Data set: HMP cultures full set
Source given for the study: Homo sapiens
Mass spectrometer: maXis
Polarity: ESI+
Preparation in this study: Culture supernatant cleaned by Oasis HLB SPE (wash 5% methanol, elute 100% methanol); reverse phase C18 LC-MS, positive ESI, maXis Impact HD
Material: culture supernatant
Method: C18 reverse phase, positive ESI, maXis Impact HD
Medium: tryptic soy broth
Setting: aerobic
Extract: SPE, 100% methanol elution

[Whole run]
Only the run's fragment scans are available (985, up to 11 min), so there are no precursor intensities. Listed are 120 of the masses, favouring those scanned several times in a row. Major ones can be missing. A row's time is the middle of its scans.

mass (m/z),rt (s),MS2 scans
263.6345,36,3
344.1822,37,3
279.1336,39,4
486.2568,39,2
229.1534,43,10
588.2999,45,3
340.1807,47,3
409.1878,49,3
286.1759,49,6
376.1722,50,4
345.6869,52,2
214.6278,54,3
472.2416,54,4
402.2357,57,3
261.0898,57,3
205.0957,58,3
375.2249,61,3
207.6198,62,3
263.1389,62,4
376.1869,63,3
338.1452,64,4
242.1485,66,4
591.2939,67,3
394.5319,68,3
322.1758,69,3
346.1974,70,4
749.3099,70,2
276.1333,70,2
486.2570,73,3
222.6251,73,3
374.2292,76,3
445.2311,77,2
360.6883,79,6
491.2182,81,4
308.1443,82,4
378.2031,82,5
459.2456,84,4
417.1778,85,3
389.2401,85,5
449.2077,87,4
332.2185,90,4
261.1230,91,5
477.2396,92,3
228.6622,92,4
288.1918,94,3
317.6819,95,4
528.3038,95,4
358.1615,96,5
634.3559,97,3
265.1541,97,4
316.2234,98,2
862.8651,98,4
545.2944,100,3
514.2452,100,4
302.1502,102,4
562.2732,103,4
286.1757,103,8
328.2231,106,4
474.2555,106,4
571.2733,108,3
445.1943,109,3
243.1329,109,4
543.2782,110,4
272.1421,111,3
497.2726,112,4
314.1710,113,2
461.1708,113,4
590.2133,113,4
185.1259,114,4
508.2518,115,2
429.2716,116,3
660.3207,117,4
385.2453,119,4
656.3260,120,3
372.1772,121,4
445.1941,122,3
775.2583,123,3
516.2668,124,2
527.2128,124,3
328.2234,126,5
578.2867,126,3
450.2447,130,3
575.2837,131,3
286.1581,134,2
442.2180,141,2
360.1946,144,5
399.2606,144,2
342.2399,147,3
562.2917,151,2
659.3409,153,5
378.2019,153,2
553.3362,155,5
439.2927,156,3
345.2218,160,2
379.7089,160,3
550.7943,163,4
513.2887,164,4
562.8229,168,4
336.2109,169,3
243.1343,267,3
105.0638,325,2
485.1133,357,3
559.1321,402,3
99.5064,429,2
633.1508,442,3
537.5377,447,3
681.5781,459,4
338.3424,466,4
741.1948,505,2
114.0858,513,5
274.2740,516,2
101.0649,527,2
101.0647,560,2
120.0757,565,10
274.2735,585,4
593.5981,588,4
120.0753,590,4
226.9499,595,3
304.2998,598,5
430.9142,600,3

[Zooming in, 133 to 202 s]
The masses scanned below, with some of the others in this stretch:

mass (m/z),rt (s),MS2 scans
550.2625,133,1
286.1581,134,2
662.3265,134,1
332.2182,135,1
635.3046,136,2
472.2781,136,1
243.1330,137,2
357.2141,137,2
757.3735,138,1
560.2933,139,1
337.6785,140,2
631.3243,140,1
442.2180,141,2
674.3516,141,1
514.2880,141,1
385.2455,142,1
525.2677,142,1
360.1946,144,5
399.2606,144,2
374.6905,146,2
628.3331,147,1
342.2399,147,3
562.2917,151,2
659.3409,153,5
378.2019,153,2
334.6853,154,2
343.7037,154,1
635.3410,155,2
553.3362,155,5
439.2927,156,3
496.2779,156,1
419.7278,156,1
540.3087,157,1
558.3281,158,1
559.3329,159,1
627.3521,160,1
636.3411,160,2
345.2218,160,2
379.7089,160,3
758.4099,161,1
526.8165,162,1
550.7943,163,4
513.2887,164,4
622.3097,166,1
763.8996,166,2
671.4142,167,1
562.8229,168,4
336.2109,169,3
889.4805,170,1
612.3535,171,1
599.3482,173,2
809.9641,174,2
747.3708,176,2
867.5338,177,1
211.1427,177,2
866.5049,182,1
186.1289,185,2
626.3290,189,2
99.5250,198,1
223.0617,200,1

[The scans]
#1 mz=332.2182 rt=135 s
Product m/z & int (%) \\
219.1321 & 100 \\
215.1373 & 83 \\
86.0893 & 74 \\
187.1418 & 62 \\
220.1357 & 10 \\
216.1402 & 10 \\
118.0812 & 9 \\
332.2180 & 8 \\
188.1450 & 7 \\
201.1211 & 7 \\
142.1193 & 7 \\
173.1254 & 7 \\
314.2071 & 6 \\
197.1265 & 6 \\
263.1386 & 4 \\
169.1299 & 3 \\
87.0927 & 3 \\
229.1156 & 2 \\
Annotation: Best ion formula, uncertain: C15H30N3O5+. This ion alone may not settle the call.
Fragment ions: 197.1265: C10H17N2O2+; 215.1373: C10H19N2O3+; 219.1321: C9H19N2O4+; 314.2071: C15H28N3O4+; 332.2180: C15H30N3O5+ precursor

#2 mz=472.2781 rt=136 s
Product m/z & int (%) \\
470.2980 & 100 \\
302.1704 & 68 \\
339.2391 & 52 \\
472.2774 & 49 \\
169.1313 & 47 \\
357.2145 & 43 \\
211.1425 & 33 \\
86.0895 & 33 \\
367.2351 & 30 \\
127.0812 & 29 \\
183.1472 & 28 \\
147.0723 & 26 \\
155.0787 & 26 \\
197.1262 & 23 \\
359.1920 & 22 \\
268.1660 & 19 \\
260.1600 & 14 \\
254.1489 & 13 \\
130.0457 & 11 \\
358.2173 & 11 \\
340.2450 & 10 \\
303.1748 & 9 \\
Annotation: Ion C21H38N5O7+, likely [M+H]+ of C21H37N5O7; structure open. Likely class: Polypeptides.
Fragment ions: 155.0787: C5H9N5O+•; 197.1262: C8H15N5O+•; 211.1425: C11H19N2O2+; 254.1489: C12H20N3O3+; 260.1600: C11H22N3O4+; 302.1704: C13H24N3O5+; 359.1920: C15H27N4O6+; 367.2351: C18H31N4O4+; 472.2774: C21H38N5O7+ precursor

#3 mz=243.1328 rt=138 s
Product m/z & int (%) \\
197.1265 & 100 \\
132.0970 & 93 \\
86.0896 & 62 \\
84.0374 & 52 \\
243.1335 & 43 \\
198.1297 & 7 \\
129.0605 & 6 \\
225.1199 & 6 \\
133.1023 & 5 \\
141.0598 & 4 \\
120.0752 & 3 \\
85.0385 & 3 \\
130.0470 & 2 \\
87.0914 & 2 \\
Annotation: [M+H]+ of C11H18N2O4; a weak lead is PyroglutamylIsoleucine, CCC(C)C(NC(=O)C1CCC(=O)N1)C(=O)O or something close to it. Much of the strong signal is not assigned to this ion.

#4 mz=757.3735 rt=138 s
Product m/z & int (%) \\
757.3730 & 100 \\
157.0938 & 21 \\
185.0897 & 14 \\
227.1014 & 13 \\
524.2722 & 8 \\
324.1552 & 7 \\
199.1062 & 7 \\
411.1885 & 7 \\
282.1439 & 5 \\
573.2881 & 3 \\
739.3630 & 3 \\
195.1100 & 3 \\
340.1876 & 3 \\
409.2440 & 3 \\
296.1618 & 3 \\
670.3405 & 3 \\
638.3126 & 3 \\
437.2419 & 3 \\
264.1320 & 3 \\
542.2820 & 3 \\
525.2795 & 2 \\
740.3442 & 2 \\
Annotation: Ion C32H53N8O13+, likely [M+H]+ of C32H52N8O13; structure open.
Fragment ions: 199.1062: C9H15N2O3+; 227.1014: C10H15N2O4+; 437.2419: C26H33N2O4+; 638.3126: C28H44N7O10+; 670.3405: C29H48N7O11+; 739.3630: C32H51N8O12+; 740.3442: C32H50N7O13+; 757.3730: C32H53N8O13+ precursor

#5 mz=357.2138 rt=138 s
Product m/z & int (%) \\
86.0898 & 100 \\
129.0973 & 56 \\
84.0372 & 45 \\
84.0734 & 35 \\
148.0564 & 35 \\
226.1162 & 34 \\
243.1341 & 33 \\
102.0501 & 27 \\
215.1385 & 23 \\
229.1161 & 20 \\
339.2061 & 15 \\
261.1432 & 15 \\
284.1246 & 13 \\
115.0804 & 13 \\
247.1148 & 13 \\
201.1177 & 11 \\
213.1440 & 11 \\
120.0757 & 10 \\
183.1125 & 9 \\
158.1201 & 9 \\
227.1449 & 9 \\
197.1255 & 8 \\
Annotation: Composition C16H29N4O5+; not identified further. This scan alone may not settle the call.

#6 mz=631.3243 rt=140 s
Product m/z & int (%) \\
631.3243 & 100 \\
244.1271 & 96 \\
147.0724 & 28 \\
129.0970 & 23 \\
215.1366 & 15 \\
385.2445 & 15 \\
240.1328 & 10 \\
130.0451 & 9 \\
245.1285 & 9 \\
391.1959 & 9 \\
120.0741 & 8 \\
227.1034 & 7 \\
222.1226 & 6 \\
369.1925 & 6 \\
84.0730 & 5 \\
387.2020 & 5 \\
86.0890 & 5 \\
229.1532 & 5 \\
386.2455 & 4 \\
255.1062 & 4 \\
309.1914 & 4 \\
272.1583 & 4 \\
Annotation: Best ion formula, uncertain: C30H44N7O8+. The selected precursor is its M+1 isotope peak.

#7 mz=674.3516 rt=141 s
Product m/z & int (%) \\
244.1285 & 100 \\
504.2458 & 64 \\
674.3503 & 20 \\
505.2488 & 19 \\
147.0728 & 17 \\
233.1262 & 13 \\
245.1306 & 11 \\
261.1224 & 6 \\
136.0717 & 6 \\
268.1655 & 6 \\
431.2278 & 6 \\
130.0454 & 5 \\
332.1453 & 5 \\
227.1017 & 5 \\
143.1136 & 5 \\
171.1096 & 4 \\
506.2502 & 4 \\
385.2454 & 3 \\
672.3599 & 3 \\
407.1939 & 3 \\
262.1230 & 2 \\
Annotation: [M+H]+ of C32H47N7O9; a weak lead is CC(N)C(=O)NC(C(=O)N1CCCC1C(=O)NC(Cc1ccc(O)cc1)C(=O)N1CCCC1C(=O)NC(CCC(N)=O)C(=O)O)C(C)C or something close to it.
Fragment ions: 136.0717: C3H10N3O3+; 261.1224: C14H17N2O3+; 268.1655: C13H22N3O3+; 674.3503: C32H48N7O9+ precursor

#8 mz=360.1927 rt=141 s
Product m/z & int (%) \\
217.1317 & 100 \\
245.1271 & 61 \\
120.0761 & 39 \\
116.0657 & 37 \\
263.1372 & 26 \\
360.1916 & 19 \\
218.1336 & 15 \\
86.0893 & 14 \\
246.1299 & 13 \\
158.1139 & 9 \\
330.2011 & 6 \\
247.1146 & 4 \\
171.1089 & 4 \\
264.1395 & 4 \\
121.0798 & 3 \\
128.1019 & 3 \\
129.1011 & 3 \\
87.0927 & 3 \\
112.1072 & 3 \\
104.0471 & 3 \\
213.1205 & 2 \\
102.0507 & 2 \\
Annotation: [M+H]+ of C19H25N3O4; a weak lead is Pro-Phe-Pro, O=C(NC(Cc1ccccc1)C(=O)N1CCCC1C(=O)O)C1CCCN1 or something close to it. Likely class: Polypeptides. This scan alone may not settle the call.
Fragment ions: 120.0761: C3H10N3O2+; 217.1317: C13H17N2O+; 245.1271: C14H17N2O2+; 263.1372: C14H19N2O3+; 360.1916: C19H26N3O4+ precursor

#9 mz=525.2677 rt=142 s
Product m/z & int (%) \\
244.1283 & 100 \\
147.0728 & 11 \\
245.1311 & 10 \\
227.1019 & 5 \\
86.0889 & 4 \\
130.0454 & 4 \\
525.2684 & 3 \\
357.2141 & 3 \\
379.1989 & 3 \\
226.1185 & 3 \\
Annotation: Ion C23H37N6O8+, likely [M+H]+ of C23H36N6O8; structure open. Likely class: Polypeptides.
Possible structures for C23H36N6O8 [M+H]+ (probability): CC(C)CC(NC(=O)CNC(=O)C1CCC(=O)N1)C(=O)N1CCCC1C(=O)NC(CCC(N)=O)C(=O)O (in silico) (0.06); CCC(C)C(NC(=O)CNC(=O)C1CCC(=O)N1)C(=O)N1CCCC1C(=O)NC(CCC(N)=O)C(=O)O (in silico) (0.04); other (0.90)
Fragment ions: 244.1283: C10H18N3O4+; 525.2684: C23H37N6O8+ precursor

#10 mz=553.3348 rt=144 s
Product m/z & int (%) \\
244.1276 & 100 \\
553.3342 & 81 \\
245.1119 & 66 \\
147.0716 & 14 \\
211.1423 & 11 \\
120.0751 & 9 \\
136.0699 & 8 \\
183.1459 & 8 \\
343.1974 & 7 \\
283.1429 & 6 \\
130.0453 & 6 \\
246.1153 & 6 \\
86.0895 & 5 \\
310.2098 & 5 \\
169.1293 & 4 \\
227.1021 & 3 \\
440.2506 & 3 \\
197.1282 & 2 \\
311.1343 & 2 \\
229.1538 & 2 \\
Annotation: [M+H]+ of C26H44N6O7; a weak lead is CC(C)CC(N)C(=O)N1CCCC1C(=O)NC(C(=O)N1CCCC1C(=O)NC(CCC(N)=O)C(=O)O)C(C)C or something close to it.
Fragment ions: 244.1276: C10H18N3O4+; 245.1119: C10H17N2O5+; 283.1429: C17H19N2O2+; 343.1974: C15H27N4O5+; 553.3342: C26H45N6O7+ precursor

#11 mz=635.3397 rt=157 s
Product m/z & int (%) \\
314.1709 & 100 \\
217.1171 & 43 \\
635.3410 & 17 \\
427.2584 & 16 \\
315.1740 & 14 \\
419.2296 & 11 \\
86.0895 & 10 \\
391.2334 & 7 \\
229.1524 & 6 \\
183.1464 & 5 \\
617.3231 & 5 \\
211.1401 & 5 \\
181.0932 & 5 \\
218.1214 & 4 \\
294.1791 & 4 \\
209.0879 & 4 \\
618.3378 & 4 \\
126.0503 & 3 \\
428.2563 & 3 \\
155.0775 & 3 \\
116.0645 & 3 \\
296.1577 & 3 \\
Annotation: Ion C30H47N6O9+, likely [M+H]+ of C30H46N6O9; structure open.
Possible structures for C30H46N6O9 [M+H]+ (probability): CC(C)CC(NC(=O)C1CCCN1C(=O)C1CCC(=O)N1)C(=O)N1CCCC1C(=O)N1CCCC1C(=O)NC(C(=O)O)C(C)O (in silico) (0.13); CCC(C)C(NC(=O)C1CCCN1C(=O)C1CCC(=O)N1)C(=O)N1CCCC1C(=O)N1CCCC1C(=O)NC(C(=O)O)C(C)O (in silico) (0.03); other (0.84)
Fragment ions: 181.0932: C4H13N4O4+; 211.1401: C6H19N4O4+; 217.1171: C9H17N2O4+; 314.1709: C14H24N3O5+; 427.2584: C25H35N2O4+; 617.3231: C30H45N6O8+; 635.3410: C30H47N6O9+ precursor

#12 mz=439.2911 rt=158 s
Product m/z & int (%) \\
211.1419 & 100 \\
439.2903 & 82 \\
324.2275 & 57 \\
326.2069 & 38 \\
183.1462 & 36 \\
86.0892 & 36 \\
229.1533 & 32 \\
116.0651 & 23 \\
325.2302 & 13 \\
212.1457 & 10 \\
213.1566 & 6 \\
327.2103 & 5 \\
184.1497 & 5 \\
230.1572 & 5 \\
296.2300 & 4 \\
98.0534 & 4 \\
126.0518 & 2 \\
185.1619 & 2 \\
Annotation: Ion C22H39N4O5+, likely [M+H]+ of C22H38N4O5; structure open. Likely class: Polypeptides. This scan alone may not settle the call.
Possible structures for C22H38N4O5 [M+H]+ (probability): CCC(C)C(N)C(=O)N1CCCC1C(=O)NC(CC(C)C)C(=O)N1CCCC1C(=O)O (in silico) (0.06); CC(C)CC(N)C(=O)N1CCCC1C(=O)NC(CC(C)C)C(=O)N1CCCC1C(=O)O (in silico) (0.06); CCC(C)C(NC(=O)C1CCCN1C(=O)C(N)CC(C)C)C(=O)N1CCCC1C(=O)O (in silico) (0.04); other (0.84)
Fragment ions: 211.1419: C11H19N2O2+; 229.1533: C11H21N2O3+; 324.2275: C17H30N3O3+; 326.2069: C16H28N3O4+; 439.2903: C22H39N4O5+ precursor

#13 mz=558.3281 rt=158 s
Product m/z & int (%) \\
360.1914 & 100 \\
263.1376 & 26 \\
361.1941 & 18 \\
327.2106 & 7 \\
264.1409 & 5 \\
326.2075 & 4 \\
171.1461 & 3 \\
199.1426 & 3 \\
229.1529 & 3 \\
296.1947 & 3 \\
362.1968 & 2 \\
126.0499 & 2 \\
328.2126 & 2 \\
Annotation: Likely CC(C)C(N)C(=O)NC(C(=O)N1CCCC1C(=O)N1CCCC1C(=O)NC(Cc1ccccc1)C(=O)O)C(C)C or a close isomer (C29H43N5O6, [M+H]+). Likely class: Polypeptides.
Fragment ions: 263.1376: C14H19N2O3+; 326.2075: C16H28N3O4+; 360.1914: C19H26N3O4+

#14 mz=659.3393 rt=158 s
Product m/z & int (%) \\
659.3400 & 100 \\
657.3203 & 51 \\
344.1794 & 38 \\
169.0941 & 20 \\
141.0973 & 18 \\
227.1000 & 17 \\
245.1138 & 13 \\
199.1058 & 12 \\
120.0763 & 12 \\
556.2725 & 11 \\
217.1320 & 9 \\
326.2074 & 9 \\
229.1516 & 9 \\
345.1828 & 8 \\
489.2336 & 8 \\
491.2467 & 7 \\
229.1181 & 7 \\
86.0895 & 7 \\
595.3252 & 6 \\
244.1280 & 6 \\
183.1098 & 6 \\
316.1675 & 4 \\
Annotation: Ion C32H47N6O9+, likely [M+H]+ of C32H46N6O9; structure open.
Possible structures for C32H46N6O9 [M+H]+ (probability): CC(N)C(=O)N1CCCC1C(=O)NC(Cc1ccccc1)C(=O)N1CCCC1C(=O)NC(CCC(=O)O)C(=O)NC(C(=O)O)C(C)C (in silico) (0.13); other (0.87)
Fragment ions: 120.0763: C3H10N3O2+; 169.0941: C6H11N5O+•; 183.1098: C7H13N5O+•; 217.1320: C13H17N2O+; 244.1280: C10H18N3O4+; 316.1675: C22H22NO+; 326.2074: C16H28N3O4+; 344.1794: C15H26N3O6+; 556.2725: C28H38N5O7+; 595.3252: C31H43N6O6+; 659.3400: C32H47N6O9+ precursor

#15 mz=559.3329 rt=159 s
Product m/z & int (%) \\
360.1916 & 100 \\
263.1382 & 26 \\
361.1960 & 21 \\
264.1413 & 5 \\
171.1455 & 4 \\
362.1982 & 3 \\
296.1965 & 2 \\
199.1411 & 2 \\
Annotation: Likely CC(C)C(N)C(=O)NC(C(=O)N1CCCC1C(=O)N1CCCC1C(=O)NC(Cc1ccccc1)C(=O)O)C(C)C or a close isomer (C29H43N5O6, [M+H]+). Likely class: Polypeptides. The selected precursor is its M+1 isotope peak.

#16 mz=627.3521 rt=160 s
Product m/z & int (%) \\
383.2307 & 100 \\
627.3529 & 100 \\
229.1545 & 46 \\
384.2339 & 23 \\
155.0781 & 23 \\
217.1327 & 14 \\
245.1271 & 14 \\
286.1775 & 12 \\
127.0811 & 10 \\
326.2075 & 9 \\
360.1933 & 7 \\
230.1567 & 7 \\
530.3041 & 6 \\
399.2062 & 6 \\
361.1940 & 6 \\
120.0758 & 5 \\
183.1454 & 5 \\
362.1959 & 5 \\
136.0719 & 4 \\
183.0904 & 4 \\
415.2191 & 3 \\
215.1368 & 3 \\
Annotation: [M+H]+ of C32H46N6O7; a weak lead is Isoleucine, L-prolyl-phenylalanyl-prolylglycyl-prolyl-, CCC(C)C(NC(=O)C1CCCN1C(=O)CNC(=O)C1CCCN1C(=O)C(Cc1ccccc1)NC(=O)C1CCCN1)C(=O)O or something close to it. Likely class: Polypeptides.
Fragment ions: 120.0758: C3H10N3O2+; 136.0719: C3H10N3O3+; 217.1327: C13H17N2O+; 229.1545: C11H21N2O3+; 245.1271: C14H17N2O2+; 326.2075: C16H28N3O4+; 361.1940: C16H29N2O7+; 627.3529: C32H47N6O7+ precursor

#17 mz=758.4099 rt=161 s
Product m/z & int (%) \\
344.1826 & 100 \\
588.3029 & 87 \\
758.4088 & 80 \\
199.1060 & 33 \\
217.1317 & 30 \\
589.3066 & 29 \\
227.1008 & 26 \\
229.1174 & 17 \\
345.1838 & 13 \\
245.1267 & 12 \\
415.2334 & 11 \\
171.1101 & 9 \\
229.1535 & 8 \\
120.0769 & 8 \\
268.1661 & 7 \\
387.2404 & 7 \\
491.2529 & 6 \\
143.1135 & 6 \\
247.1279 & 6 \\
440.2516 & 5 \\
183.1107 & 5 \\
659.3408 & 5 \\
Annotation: Ion C37H56N7O10+, likely [M+H]+ of C37H55N7O10; structure open. Likely class: Carboxylic acids and derivatives.
Possible structures for C37H55N7O10 [M+H]+ (probability): CC(NC(=O)C(N)C(C)C)C(=O)N1CCCC1C(=O)NC(Cc1ccccc1)C(=O)N1CCCC1C(=O)NC(CCC(=O)O)C(=O)NC(C(=O)O)C(C)C (in silico) (0.22); other (0.78)
Fragment ions: 120.0769: C3H10N3O2+; 227.1008: C10H15N2O4+; 229.1535: C11H21N2O3+; 245.1267: C14H17N2O2+

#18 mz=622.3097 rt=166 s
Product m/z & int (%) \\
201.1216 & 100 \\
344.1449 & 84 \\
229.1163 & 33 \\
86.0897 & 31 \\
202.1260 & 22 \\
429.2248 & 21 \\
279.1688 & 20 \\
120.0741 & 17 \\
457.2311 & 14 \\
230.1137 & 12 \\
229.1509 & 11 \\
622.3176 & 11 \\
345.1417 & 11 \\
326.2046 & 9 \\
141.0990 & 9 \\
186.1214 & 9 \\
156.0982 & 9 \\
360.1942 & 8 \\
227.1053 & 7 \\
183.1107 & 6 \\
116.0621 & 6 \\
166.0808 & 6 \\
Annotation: Ion C29H44N5O10+, likely [M+H]+ of C29H43N5O10; structure open. This scan alone may not settle the call.
Fragment ions: 166.0808: C4H12N3O4+; 227.1053: C15H15O2+; 230.1137: C9H16N3O4+; 279.1688: C15H23N2O3+; 344.1449: C14H22N3O7+; 360.1942: C12H30N3O9+

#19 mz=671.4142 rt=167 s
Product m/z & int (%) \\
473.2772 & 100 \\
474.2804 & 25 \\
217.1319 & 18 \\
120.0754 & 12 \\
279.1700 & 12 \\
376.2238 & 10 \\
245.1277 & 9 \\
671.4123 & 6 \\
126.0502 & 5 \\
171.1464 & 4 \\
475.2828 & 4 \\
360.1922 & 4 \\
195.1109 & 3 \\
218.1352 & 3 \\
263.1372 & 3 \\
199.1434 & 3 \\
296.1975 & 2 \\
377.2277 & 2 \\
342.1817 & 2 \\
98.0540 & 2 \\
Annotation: [M+H]+ of C35H54N6O7; a weak lead is CC(C)CC(NC(=O)C(Cc1ccccc1)NC(=O)C1CCCN1C(=O)C1CCCN1C(=O)C(NC(=O)C(N)C(C)C)C(C)C)C(=O)O or something close to it. Likely class: Polypeptides.
Fragment ions: 120.0754: C3H10N3O2+; 217.1319: C13H17N2O+; 245.1277: C14H17N2O2+; 279.1700: C15H23N2O3+; 473.2772: C25H37N4O5+; 671.4123: C35H55N6O7+ precursor

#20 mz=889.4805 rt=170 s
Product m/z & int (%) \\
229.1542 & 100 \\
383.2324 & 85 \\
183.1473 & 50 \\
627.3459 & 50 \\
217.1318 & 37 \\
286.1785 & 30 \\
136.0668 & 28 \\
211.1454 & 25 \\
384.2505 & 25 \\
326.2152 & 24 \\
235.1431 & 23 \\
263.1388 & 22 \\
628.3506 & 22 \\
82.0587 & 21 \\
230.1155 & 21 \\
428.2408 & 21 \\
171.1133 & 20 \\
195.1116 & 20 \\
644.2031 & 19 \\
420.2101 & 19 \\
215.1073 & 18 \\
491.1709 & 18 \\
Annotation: Best ion formula, uncertain: C46H65N8O10+.
Possible structures for C46H64N8O10 [M+H]+ (probability): CCC(C)C(NC(=O)C1CCCN1C(=O)CNC(=O)C1CCCN1C(=O)C(Cc1ccccc1)NC(=O)C1CCCN1C(=O)C(Cc1ccc(O)cc1)NC(=O)C(N)C(C)C)C(=O)O (0.10); other (0.90)
Fragment ions: 171.1133: C8H15N2O2+; 195.1116: C10H15N2O2+; 215.1073: C14H15O2+; 229.1542: C11H21N2O3+; 235.1431: C13H19N2O2+; 263.1388: C14H19N2O3+

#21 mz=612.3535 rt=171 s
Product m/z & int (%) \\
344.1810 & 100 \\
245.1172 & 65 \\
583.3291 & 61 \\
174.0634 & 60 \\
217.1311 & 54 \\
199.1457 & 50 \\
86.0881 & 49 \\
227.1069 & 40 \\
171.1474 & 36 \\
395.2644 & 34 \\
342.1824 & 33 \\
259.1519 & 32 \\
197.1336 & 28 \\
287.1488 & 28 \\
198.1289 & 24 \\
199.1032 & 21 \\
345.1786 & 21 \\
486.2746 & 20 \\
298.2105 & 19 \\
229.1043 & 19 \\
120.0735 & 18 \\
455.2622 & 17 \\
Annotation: No annotation.

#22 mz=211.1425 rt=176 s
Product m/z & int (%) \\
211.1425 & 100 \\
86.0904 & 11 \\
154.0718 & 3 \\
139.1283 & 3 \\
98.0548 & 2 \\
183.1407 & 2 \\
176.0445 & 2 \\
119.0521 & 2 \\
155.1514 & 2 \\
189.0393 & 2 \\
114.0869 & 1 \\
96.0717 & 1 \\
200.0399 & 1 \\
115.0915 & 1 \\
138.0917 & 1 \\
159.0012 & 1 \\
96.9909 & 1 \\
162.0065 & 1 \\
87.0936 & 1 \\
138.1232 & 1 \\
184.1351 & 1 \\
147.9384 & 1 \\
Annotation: Composition C11H19N2O2+; not identified further. This scan alone may not settle the call.

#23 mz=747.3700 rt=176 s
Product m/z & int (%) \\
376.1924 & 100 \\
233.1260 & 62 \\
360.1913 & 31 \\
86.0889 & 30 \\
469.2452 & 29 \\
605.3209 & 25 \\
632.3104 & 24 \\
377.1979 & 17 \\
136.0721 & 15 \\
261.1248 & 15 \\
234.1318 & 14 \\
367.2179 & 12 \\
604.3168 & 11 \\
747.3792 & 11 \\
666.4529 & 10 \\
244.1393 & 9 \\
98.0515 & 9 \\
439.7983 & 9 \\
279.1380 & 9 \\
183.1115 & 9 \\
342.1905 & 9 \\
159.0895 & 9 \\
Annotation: Ion C39H51N6O9+, likely [M+H]+ of C39H50N6O9; structure open. Likely class: Polypeptides. This scan alone may not settle the call.
Possible structures for C39H50N6O9 [M+H]+ (probability): CC(C)CC(NC(=O)C(Cc1ccccc1)NC(=O)C1CCC(=O)N1)C(=O)N1CCCC1C(=O)NC(Cc1ccc(O)cc1)C(=O)N1CCCC1C(=O)O (in silico) (0.16); other (0.84)
Fragment ions: 136.0721: C3H10N3O3+; 183.1115: C9H15N2O2+; 244.1393: C9H18N5O3+; 279.1380: C19H19O2+; 360.1913: C19H26N3O4+

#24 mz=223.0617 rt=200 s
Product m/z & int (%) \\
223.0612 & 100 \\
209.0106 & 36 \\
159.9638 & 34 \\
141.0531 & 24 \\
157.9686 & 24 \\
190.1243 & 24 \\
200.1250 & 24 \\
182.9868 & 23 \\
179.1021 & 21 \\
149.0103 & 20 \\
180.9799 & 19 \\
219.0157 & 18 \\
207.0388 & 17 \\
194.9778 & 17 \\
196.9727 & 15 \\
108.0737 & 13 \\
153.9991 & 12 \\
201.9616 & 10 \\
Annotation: Reads as siloxane background ion. This scan alone may not settle the call.

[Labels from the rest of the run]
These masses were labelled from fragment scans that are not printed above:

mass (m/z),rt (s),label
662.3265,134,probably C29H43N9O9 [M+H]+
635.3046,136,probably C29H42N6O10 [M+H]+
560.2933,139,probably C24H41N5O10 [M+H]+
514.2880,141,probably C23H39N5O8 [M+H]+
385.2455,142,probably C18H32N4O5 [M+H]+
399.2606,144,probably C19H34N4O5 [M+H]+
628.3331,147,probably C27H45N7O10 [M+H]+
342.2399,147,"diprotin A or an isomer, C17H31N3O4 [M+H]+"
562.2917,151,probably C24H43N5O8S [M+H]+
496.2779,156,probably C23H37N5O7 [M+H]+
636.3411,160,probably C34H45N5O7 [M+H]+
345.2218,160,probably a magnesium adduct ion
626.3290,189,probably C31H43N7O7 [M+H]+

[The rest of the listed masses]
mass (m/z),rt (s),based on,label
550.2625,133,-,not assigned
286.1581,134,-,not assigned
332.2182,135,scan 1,tentatively C15H30N3O5+
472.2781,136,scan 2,probably C21H37N5O7 [M+H]+
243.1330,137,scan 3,"tentatively PyroglutamylIsoleucine or an isomer, C11H18N2O4 [M+H]+ (the spectrum may be mixed)"
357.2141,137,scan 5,probably C16H29N4O5+
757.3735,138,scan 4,probably C32H52N8O13 [M+H]+
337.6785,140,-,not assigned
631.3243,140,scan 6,perhaps an isotope peak of C30H44N7O8+
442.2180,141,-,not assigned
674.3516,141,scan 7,"tentatively CC(N)C(=O)NC(C(=O)N1CCCC1C(=O)NC(Cc1ccc(O)cc1)C(=O)N1CCCC1C(=O)NC(CCC(N)=O)C(=O)O)C(C)C or an isomer, C32H47N7O9 [M+H]+"
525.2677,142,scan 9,probably C23H36N6O8 [M+H]+
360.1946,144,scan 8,"tentatively Pro-Phe-Pro or an isomer, C19H25N3O4 [M+H]+"
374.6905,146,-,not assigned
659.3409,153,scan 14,probably C32H46N6O9 [M+H]+
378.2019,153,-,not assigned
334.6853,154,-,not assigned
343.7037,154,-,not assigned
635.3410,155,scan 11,probably C30H46N6O9 [M+H]+
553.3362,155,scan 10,"tentatively CC(C)CC(N)C(=O)N1CCCC1C(=O)NC(C(=O)N1CCCC1C(=O)NC(CCC(N)=O)C(=O)O)C(C)C or an isomer, C26H44N6O7 [M+H]+"
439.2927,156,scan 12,probably C22H38N4O5 [M+H]+
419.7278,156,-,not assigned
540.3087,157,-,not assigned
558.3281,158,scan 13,"likely CC(C)C(N)C(=O)NC(C(=O)N1CCCC1C(=O)N1CCCC1C(=O)NC(Cc1ccccc1)C(=O)O)C(C)C or an isomer, C29H43N5O6 [M+H]+"
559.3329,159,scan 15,perhaps an isotope peak of C29H44N5O6+
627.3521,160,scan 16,"tentatively Isoleucine, L-prolyl-phenylalanyl-prolylglycyl-prolyl- or an isomer, C32H46N6O7 [M+H]+"
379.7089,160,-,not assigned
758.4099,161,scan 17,probably C37H55N7O10 [M+H]+
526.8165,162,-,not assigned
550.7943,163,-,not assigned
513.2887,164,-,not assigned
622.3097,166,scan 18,probably C29H43N5O10 [M+H]+
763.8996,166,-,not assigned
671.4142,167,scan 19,"tentatively CC(C)CC(NC(=O)C(Cc1ccccc1)NC(=O)C1CCCN1C(=O)C1CCCN1C(=O)C(NC(=O)C(N)C(C)C)C(C)C)C(=O)O or an isomer, C35H54N6O7 [M+H]+"
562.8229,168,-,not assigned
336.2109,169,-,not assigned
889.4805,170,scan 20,tentatively C46H65N8O10+
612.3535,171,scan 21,not assigned
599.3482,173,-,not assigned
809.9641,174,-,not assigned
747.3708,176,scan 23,probably C39H50N6O9 [M+H]+
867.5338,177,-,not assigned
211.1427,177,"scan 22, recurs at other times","probably C11H19N2O2+ (perhaps background, or a peak's tail)"
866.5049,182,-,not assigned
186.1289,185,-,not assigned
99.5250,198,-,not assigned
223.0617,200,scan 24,probably a siloxane background ion